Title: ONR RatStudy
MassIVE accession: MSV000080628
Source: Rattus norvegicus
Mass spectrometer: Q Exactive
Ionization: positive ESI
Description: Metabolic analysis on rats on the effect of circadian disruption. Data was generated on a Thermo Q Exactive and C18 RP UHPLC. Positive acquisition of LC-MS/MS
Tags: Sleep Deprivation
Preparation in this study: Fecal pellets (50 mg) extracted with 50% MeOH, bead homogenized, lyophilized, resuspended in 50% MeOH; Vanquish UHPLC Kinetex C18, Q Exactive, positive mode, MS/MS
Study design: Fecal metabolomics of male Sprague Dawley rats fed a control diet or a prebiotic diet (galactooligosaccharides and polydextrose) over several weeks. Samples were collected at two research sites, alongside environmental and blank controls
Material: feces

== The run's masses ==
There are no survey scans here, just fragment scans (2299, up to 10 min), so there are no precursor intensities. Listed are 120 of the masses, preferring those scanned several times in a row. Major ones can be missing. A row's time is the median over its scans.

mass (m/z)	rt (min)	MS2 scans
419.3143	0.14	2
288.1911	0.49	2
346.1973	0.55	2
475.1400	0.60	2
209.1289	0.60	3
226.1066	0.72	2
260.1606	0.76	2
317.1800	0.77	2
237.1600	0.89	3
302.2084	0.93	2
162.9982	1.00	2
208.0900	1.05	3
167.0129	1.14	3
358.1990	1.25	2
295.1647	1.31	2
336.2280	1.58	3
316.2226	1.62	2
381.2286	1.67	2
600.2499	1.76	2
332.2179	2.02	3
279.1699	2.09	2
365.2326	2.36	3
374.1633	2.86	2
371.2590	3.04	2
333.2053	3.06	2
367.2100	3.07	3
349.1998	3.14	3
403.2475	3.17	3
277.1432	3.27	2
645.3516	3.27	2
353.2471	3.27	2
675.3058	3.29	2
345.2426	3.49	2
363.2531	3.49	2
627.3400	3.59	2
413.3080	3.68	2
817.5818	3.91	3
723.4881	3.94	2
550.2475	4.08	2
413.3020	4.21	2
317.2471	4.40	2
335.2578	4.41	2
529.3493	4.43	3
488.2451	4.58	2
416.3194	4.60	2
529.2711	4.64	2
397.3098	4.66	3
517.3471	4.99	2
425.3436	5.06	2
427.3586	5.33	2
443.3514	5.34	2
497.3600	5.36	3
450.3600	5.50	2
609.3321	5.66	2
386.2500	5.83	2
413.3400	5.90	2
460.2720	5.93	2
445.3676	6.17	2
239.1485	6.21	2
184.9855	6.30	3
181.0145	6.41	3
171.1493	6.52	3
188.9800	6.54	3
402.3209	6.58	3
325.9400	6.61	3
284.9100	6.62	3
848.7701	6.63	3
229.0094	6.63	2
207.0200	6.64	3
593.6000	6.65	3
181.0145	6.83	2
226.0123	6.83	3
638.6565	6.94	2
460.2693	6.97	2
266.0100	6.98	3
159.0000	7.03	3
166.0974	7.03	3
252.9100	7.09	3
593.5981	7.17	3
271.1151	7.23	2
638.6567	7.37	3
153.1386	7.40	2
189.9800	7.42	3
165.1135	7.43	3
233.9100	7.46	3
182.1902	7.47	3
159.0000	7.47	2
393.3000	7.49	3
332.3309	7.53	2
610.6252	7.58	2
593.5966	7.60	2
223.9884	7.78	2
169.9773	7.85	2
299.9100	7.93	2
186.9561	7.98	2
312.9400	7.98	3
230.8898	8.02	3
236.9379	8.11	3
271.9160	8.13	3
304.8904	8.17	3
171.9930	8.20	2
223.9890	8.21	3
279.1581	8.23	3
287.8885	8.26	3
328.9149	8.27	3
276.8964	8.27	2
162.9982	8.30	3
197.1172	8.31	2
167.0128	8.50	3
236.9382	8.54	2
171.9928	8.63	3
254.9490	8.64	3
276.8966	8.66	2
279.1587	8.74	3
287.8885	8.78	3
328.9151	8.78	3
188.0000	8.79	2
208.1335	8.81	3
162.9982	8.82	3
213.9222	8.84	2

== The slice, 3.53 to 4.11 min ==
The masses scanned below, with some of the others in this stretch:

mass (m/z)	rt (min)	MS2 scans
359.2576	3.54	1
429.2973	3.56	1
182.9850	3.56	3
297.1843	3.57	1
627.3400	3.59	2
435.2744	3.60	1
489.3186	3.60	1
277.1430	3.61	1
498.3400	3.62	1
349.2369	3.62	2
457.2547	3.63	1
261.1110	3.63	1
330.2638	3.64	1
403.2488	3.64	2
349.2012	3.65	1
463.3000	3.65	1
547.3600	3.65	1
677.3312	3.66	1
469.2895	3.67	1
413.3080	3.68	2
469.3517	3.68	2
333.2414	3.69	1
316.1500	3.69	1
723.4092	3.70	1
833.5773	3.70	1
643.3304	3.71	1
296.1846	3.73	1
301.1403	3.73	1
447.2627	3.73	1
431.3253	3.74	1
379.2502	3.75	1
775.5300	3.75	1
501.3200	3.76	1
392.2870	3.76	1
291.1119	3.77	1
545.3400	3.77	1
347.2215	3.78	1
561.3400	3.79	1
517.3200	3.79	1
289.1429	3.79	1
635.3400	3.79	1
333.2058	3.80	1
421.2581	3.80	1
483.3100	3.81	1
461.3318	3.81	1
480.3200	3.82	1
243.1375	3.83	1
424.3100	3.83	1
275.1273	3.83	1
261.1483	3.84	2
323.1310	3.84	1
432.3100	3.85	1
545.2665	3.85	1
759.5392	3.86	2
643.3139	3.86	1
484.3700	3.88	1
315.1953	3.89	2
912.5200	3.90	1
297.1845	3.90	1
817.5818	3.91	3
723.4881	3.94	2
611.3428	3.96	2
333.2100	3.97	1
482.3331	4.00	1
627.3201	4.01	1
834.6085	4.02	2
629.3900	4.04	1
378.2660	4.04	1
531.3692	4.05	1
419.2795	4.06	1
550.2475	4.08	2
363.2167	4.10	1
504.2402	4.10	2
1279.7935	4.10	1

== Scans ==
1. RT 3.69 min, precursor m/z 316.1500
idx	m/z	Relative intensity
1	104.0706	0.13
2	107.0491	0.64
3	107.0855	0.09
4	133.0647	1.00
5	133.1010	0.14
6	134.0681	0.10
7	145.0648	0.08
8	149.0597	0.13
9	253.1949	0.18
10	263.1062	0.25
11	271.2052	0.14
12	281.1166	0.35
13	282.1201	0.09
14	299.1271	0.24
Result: Low-mass fragments fit 133.1010 C10H13+, 107.0855 C8H11+, 104.0706 C4H10NO2+.

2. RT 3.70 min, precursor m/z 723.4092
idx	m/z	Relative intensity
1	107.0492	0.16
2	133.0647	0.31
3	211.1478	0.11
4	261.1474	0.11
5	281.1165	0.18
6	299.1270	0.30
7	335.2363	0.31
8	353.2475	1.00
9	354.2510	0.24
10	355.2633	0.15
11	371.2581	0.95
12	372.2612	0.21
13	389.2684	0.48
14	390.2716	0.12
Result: Unknown.

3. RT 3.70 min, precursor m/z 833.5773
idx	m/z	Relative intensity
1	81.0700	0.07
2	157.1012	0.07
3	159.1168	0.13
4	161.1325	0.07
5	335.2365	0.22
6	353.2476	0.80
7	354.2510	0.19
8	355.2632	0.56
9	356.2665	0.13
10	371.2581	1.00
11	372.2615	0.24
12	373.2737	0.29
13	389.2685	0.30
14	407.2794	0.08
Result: Low-mass fragments fit 161.1325 C12H17+, 159.1168 C12H15+, 157.1012 C12H13+, 81.0700 C6H9+.

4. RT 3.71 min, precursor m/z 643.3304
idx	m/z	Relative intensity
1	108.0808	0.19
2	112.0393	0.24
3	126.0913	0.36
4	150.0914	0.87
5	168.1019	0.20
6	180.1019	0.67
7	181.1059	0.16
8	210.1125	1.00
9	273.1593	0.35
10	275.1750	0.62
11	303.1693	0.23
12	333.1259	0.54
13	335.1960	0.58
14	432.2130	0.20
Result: Low-mass fragments fit 112.0393 C5H6NO2+, 108.0808 C7H10N+.

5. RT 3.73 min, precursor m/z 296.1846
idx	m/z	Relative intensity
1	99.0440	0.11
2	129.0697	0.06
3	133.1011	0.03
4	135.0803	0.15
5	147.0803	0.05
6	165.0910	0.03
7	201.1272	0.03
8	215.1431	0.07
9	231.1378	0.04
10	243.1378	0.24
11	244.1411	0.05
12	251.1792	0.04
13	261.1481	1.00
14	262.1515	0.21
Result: Best ion formula, uncertain: C16H26NO4+.
Annotated peaks:
  m/z 261.1481 C16H21O3+ loss of H2O + NH3
  m/z 243.1378 C16H19O2+ loss of 2 H2O + NH3
  m/z 215.1431 C15H19O+
  m/z 147.0803 C10H11O+ loss of C6H15NO3
  m/z 135.0803 C9H11O+ loss of C7H15NO3
  m/z 129.0697 C10H9+
  m/z 99.0440 C5H7O2+ loss of C11H19NO2

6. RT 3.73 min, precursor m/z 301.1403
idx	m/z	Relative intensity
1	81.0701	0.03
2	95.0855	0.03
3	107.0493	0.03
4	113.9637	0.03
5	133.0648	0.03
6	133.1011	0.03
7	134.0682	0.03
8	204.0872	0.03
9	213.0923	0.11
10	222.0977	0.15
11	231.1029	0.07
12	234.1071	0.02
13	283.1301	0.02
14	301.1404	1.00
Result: Ion C16H22NaO4+, likely [M+Na]+ of C16H22O4; structure open. This scan alone may not settle the call.
Annotated peaks:
  m/z 301.1404 C16H22NaO4+ (precursor)
  m/z 283.1301 C16H20NaO3+ loss of H2O
  m/z 231.1029 C14H15O3+
  m/z 213.0923 C14H13O2+
  m/z 133.1011 C10H13+ loss of C6H9NaO4
  m/z 133.0648 C9H9O+ loss of C7H13NaO3
  m/z 107.0493 C7H7O+ loss of C9H15NaO3
  m/z 95.0855 C7H11+
  m/z 81.0701 C6H9+

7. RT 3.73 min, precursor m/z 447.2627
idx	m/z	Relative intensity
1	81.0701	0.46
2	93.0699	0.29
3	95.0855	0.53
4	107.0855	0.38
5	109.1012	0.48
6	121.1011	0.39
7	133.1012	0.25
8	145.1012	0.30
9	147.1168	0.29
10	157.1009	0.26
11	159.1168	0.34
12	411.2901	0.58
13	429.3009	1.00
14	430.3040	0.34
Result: Low-mass fragments fit 159.1168 C12H15+, 157.1009 C12H13+, 147.1168 C11H15+, 145.1012 C11H13+, 133.1012 C10H13+, 121.1011 C9H13+, 109.1012 C8H13+, 107.0855 C8H11+, 95.0855 C7H11+, 93.0699 C7H9+, 81.0701 C6H9+.

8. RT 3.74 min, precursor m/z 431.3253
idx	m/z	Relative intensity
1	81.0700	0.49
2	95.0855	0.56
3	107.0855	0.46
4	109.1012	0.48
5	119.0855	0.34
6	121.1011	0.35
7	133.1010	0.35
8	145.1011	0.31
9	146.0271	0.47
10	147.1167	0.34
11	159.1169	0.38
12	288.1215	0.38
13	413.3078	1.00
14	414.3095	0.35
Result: Low-mass fragments fit 159.1169 C12H15+, 147.1167 C11H15+, 145.1011 C11H13+, 133.1010 C10H13+, 121.1011 C9H13+, 119.0855 C9H11+, 109.1012 C8H13+, 107.0855 C8H11+, 95.0855 C7H11+, 81.0700 C6H9+.

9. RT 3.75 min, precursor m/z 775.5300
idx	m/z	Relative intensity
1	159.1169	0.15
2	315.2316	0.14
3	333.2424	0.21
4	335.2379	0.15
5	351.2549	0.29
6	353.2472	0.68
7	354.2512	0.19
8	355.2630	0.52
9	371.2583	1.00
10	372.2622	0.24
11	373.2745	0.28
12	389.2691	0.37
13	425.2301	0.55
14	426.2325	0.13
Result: Low-mass fragments fit 159.1169 C12H15+.

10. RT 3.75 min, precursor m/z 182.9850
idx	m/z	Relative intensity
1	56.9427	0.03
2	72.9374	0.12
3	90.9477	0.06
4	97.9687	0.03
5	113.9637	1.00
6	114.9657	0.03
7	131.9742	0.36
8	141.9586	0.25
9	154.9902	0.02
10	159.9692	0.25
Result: Likely inorganic or metal-containing ion.

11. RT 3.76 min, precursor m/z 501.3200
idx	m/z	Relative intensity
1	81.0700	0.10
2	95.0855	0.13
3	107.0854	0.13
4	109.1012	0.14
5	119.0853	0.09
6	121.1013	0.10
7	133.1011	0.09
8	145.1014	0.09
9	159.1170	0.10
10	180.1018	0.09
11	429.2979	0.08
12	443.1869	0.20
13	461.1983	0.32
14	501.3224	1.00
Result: Ion formula C30H45O6+; adduct and structure open.
Annotated peaks:
  m/z 501.3224 C30H45O6+ (precursor)
  m/z 429.2979 C27H41O4+ loss of C3H4O2
  m/z 159.1170 C12H15+
  m/z 145.1014 C11H13+
  m/z 133.1011 C10H13+
  m/z 121.1013 C9H13+
  m/z 119.0853 C9H11+
  m/z 109.1012 C8H13+
  m/z 107.0854 C8H11+
  m/z 95.0855 C7H11+
  m/z 81.0700 C6H9+

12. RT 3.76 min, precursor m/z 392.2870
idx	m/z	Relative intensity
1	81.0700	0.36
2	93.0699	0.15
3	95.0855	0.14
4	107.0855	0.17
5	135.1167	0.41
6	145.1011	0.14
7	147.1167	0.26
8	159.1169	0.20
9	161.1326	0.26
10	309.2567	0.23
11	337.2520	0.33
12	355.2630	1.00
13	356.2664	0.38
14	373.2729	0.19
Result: Best ion formula, uncertain: C24H39O4+. Likely class: Steroids and steroid derivatives. What was isolated is the M+1 isotope of that ion.

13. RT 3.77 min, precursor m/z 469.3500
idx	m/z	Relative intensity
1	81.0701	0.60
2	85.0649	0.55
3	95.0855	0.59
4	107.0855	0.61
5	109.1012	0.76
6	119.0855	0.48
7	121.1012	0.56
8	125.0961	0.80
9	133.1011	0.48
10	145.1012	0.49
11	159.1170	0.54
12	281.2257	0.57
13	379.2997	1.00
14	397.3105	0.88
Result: Ion C27H49O6+, likely [M+H]+ of C27H48O6; structure open. Likely class: Steroids and steroid derivatives.
Annotated peaks:
  m/z 397.3105 C27H41O2+
  m/z 379.2997 C27H39O+
  m/z 159.1170 C12H15+
  m/z 145.1012 C11H13+
  m/z 133.1011 C10H13+
  m/z 125.0961 C8H13O+
  m/z 121.1012 C9H13+
  m/z 119.0855 C9H11+
  m/z 109.1012 C8H13+
  m/z 107.0855 C8H11+
  m/z 95.0855 C7H11+
  m/z 85.0649 C5H9O+
  m/z 81.0701 C6H9+

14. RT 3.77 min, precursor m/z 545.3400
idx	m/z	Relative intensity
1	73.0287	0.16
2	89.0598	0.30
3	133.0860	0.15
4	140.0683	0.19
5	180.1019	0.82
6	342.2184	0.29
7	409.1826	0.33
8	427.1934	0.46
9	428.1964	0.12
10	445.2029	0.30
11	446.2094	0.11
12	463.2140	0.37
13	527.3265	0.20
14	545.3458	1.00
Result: Low-mass fragments fit 89.0598 C4H9O2+, 73.0287 C3H5O2+.

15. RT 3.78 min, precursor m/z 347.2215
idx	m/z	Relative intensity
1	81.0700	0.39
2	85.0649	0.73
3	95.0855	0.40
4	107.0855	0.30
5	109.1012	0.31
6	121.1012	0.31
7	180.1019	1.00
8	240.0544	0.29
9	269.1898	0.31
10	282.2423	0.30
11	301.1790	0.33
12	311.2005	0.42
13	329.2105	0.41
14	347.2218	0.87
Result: Ion formula C21H31O4+; adduct and structure open.
Annotated peaks:
  m/z 347.2218 C21H31O4+ (precursor)
  m/z 329.2105 C21H29O3+ loss of H2O
  m/z 311.2005 C21H27O2+ loss of 2 H2O
  m/z 301.1790 C19H25O3+ loss of C2H6O
  m/z 269.1898 C19H25O+ loss of C2H6O3
  m/z 121.1012 C9H13+
  m/z 109.1012 C8H13+
  m/z 107.0855 C8H11+
  m/z 95.0855 C7H11+
  m/z 85.0649 C5H9O+
  m/z 81.0700 C6H9+
Possible structures (probability):
  0.28 Tetrahydrocortisone, CC12CCC(O)CC1CCC1C2C(=O)CC2(C)C1CCC2(O)C(=O)CO as [M+H-H2O]+
  0.21 CC(=O)C1CCC2C3=CC(=O)C4CC(O)C(O)CC4(C)C3CCC12C as [M+H]+
  0.07 21-hydroxy-5beta-pregnane-3,11,20-trione, CC12CC(=O)C3C(CCC4CC(=O)CCC43C)C1CCC2C(=O)CO as [M+H]+
  0.04 CC(=O)C1CCC2C3CC(O)C4=CC(=O)CC(O)C4(C)C3CCC12C as [M+H]+
  0.03 CC(=O)C1CCC2C3CCC45OC4OC(=O)CCC5(C)C3CCC12C as [M+H]+
  0.37 not listed

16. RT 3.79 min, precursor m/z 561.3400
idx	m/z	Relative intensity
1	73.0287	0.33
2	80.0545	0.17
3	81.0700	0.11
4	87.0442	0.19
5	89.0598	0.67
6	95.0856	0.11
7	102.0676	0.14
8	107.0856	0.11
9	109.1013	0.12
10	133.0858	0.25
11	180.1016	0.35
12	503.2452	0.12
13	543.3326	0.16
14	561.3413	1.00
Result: Best ion formula, uncertain: C30H50NaO8+. This scan alone may not settle the call.
Annotated peaks:
  m/z 561.3413 C30H50NaO8+ (precursor)
  m/z 543.3326 C30H48NaO7+ loss of H2O
  m/z 109.1013 C8H13+
  m/z 107.0856 C8H11+
  m/z 95.0856 C7H11+
  m/z 87.0442 C4H7O2+
  m/z 81.0700 C6H9+
  m/z 73.0287 C3H5O2+

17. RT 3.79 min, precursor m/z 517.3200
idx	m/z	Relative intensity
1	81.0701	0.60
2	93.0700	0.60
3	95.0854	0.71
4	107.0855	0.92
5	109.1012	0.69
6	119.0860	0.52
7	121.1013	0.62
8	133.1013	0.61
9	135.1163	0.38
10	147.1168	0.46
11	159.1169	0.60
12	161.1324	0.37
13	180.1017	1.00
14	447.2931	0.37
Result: Low-mass fragments fit 161.1324 C12H17+, 159.1169 C12H15+, 147.1168 C11H15+, 135.1163 C10H15+, 133.1013 C10H13+, 121.1013 C9H13+, 119.0860 C9H11+, 109.1012 C8H13+, 107.0855 C8H11+, 95.0854 C7H11+, 93.0700 C7H9+, 81.0701 C6H9+.

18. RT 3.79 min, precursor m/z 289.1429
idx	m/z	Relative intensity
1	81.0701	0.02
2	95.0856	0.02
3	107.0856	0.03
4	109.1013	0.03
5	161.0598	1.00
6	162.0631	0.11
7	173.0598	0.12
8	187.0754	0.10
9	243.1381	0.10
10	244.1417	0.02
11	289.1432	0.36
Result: Tentatively CC1(C(=O)O)CCCC2(C)c3ccc(O)cc3C(=O)CC12 (C17H20O4, [M+H]+). Likely class: Prenol lipids.
Annotated peaks:
  m/z 289.1432 C17H21O4+ (precursor)
  m/z 243.1381 C16H19O2+ loss of CH2O2
  m/z 187.0754 C12H11O2+ loss of C5H10O2
  m/z 173.0598 C11H9O2+ loss of C6H12O2
  m/z 161.0598 C10H9O2+ loss of C7H12O2
Possible structures for C17H20O4 [M+H]+ (probability):
  0.65 CC1(C(=O)O)CCCC2(C)c3ccc(O)cc3C(=O)CC12
  0.03 CC1(C(=O)O)CCCC2(C)c3cc(O)ccc3C(=O)CC12 (in silico)
  0.32 not listed

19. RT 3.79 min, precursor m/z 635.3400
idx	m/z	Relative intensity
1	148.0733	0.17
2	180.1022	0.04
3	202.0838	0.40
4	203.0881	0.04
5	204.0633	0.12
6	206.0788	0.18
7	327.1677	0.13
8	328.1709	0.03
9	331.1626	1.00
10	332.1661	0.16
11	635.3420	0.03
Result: Ion C33H48N4NaO7+, likely [M+Na]+ of C33H48N4O7; structure open. Likely class: Tetrapyrroles and derivatives. This ion alone may not settle the call.
Annotated peaks:
  m/z 635.3420 C33H48N4NaO7+ (precursor)
  m/z 206.0788 C9H13NNaO3+
  m/z 204.0633 C9H11NNaO3+
  m/z 202.0838 C10H13NNaO2+
  m/z 148.0733 C7H11NNaO+

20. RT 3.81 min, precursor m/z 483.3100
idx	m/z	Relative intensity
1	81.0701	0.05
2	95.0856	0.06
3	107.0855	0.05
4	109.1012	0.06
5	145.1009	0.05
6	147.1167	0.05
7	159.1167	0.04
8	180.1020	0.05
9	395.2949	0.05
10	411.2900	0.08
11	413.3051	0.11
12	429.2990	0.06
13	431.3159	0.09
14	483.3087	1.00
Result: Best ion formula, uncertain: C28H44NaO5+.
Annotated peaks:
  m/z 483.3087 C28H44NaO5+ (precursor)
  m/z 411.2900 C27H39O3+
  m/z 395.2949 C27H39O2+
  m/z 159.1167 C12H15+
  m/z 147.1167 C11H15+
  m/z 145.1009 C11H13+
  m/z 109.1012 C8H13+
  m/z 107.0855 C8H11+
  m/z 95.0856 C7H11+
  m/z 81.0701 C6H9+

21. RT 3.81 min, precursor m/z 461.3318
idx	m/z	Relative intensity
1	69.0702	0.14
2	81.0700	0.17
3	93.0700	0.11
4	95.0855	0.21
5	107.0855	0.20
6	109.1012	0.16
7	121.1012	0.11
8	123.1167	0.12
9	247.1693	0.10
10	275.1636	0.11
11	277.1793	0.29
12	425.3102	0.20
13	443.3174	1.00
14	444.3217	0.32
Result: Mass differences fit 2 H2O to 425.3102. Low-mass fragments fit 123.1167 C9H15+, 121.1012 C9H13+, 109.1012 C8H13+, 107.0855 C8H11+, 95.0855 C7H11+, 93.0700 C7H9+, 81.0700 C6H9+, 69.0702 C5H9+.

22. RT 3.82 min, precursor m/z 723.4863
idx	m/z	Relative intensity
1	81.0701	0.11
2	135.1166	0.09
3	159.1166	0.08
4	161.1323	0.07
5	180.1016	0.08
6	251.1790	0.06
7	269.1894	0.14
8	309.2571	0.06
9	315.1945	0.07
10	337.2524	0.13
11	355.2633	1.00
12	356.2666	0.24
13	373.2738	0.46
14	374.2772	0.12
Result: Low-mass fragments fit 161.1323 C12H17+, 159.1166 C12H15+, 135.1166 C10H15+, 81.0701 C6H9+.

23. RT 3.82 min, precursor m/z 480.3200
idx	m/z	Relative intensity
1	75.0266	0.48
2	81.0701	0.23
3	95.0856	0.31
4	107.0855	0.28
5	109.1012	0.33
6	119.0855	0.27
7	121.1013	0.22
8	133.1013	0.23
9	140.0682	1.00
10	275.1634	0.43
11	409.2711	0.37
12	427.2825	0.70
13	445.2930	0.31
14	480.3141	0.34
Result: Low-mass fragments fit 133.1013 C10H13+, 121.1013 C9H13+, 119.0855 C9H11+, 109.1012 C8H13+, 107.0855 C8H11+, 95.0856 C7H11+, 81.0701 C6H9+.

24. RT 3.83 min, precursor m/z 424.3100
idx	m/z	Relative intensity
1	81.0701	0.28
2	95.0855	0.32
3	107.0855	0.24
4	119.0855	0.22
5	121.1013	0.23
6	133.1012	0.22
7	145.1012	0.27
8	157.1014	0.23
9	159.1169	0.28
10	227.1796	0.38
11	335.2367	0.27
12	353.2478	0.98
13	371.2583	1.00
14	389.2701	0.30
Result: Low-mass fragments fit 159.1169 C12H15+, 157.1014 C12H13+, 145.1012 C11H13+, 133.1012 C10H13+, 121.1013 C9H13+, 119.0855 C9H11+, 107.0855 C8H11+, 95.0855 C7H11+, 81.0701 C6H9+.

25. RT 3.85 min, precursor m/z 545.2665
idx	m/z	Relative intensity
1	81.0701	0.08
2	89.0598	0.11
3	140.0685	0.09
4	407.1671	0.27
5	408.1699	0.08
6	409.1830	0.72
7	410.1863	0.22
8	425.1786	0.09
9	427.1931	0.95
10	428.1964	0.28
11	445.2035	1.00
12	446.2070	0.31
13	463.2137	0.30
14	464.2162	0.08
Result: Low-mass fragments fit 89.0598 C4H9O2+, 81.0701 C6H9+.

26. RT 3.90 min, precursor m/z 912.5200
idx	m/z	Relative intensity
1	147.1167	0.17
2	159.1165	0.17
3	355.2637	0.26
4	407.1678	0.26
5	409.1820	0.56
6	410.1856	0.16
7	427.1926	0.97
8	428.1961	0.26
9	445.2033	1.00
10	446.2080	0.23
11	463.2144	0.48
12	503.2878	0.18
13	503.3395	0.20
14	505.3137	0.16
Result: Low-mass fragments fit 159.1165 C12H15+, 147.1167 C11H15+.

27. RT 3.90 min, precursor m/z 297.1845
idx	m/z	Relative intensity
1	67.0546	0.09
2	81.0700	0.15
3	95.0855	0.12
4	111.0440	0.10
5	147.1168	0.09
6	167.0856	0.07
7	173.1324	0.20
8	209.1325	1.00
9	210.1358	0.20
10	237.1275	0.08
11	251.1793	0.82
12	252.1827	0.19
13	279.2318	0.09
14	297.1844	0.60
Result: Ion formula C20H25O2+; adduct and structure open.
Annotated peaks:
  m/z 297.1844 C20H25O2+ (precursor)
  m/z 251.1793 C19H23+ loss of CH2O2
  m/z 237.1275 C17H17O+ loss of C3H8O
  m/z 209.1325 C16H17+ loss of C4H8O2
  m/z 173.1324 C13H17+ loss of C7H8O2
  m/z 167.0856 C13H11+ loss of C7H14O2
  m/z 147.1168 C11H15+ loss of C9H10O2
  m/z 111.0440 C6H7O2+ loss of C14H18
  m/z 95.0855 C7H11+
  m/z 81.0700 C6H9+
  m/z 67.0546 C5H7+

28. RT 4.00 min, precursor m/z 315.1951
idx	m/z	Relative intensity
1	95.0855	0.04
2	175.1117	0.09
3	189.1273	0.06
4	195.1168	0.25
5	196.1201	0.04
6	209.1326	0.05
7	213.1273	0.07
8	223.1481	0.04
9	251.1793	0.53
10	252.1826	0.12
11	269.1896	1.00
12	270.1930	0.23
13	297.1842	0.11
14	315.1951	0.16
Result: Ion formula C20H27O3+; adduct and structure open. Likely class: Prenol lipids.
Annotated peaks:
  m/z 315.1951 C20H27O3+ (precursor)
  m/z 297.1842 C20H25O2+ loss of H2O
  m/z 269.1896 C19H25O+ loss of CH2O2
  m/z 251.1793 C19H23+ loss of CH2O2 + H2O
  m/z 223.1481 C17H19+ loss of C3H8O3
  m/z 213.1273 C15H17O+ loss of C5H10O2
  m/z 209.1326 C16H17+ loss of C4H10O3
  m/z 195.1168 C15H15+ loss of C5H12O3
  m/z 189.1273 C13H17O+ loss of C7H10O2
  m/z 175.1117 C12H15O+ loss of C8H12O2
  m/z 95.0855 C7H11+

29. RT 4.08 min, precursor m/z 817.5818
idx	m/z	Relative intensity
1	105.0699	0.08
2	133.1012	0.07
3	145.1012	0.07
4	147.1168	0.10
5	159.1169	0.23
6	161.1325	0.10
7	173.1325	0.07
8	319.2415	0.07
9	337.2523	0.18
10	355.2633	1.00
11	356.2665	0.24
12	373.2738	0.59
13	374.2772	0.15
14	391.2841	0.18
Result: Ion formula C48H81O10+; adduct and structure open. Likely class: Steroids and steroid derivatives.
Annotated peaks:
  m/z 391.2841 C24H39O4+
  m/z 373.2738 C24H37O3+
  m/z 355.2633 C24H35O2+
  m/z 337.2523 C24H33O+
  m/z 319.2415 C24H31+
  m/z 173.1325 C13H17+
  m/z 161.1325 C12H17+
  m/z 159.1169 C12H15+
  m/z 147.1168 C11H15+
  m/z 145.1012 C11H13+
  m/z 133.1012 C10H13+
  m/z 105.0699 C8H9+

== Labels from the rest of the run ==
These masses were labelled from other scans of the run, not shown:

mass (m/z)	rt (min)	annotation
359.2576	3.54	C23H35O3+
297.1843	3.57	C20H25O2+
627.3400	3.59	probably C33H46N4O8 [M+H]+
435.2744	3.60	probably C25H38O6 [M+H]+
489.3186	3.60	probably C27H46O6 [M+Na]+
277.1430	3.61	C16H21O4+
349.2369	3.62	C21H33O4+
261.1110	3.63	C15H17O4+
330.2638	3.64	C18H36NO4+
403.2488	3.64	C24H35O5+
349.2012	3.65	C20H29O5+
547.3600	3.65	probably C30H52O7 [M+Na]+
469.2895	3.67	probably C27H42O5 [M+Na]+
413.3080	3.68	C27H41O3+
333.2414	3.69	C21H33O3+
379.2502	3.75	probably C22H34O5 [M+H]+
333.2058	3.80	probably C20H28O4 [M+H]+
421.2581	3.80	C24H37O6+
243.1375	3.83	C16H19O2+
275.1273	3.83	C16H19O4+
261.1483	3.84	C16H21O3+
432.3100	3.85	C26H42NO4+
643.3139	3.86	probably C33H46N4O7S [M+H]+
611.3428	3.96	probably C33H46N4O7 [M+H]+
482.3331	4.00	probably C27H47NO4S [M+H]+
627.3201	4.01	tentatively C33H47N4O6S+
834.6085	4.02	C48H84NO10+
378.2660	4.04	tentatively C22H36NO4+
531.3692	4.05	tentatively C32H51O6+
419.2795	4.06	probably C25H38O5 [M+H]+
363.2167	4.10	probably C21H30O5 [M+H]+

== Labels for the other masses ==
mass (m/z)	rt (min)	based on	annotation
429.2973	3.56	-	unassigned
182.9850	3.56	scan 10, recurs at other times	probably an inorganic or metal-containing ion (perhaps background, or a peak's tail)
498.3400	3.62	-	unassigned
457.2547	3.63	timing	probably [M+Na]+ of the molecule that gives 435.2744 (C25H38O6)
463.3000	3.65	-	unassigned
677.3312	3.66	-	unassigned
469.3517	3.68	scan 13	probably C27H48O6 [M+H]+
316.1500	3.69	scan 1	unassigned
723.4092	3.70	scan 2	unassigned
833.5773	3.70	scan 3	unassigned
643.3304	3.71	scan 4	unassigned
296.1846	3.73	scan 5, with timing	probably [M+NH4]+ of the molecule that gives 301.1403 (C16H22O4)
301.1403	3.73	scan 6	probably C16H22O4 [M+Na]+
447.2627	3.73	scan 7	unassigned
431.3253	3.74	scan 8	unassigned
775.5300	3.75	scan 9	unassigned
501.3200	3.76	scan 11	C30H45O6+
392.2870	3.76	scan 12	perhaps an isotope peak of C24H39O4+
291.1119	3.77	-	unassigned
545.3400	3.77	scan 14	unassigned
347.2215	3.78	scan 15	C21H31O4+
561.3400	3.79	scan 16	tentatively C30H50NaO8+
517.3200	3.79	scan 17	unassigned
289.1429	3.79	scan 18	tentatively CC1(C(=O)O)CCCC2(C)c3ccc(O)cc3C(=O)CC12, C17H20O4 [M+H]+
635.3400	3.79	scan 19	probably C33H48N4O7 [M+Na]+
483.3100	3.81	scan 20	tentatively C28H44NaO5+
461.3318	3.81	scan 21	unassigned
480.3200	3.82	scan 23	unassigned
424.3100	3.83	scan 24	unassigned
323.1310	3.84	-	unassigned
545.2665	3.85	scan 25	unassigned
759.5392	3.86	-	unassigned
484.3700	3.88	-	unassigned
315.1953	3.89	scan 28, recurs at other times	C20H27O3+ (perhaps background, or a peak's tail)
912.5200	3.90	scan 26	unassigned
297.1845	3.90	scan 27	C20H25O2+
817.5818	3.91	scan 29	C48H81O10+
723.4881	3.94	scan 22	unassigned
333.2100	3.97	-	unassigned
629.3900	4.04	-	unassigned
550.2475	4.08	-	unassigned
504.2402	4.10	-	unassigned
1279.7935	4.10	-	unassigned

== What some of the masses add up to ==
- At 3.60 min, 2 masses probably come from one molecule, C25H38O6: 435.2744 [M+H]+ and 457.2547 [M+Na]+.
- At 3.73 min, 2 masses probably come from one molecule, C16H22O4: 301.1403 [M+Na]+ and 296.1846 [M+NH4]+.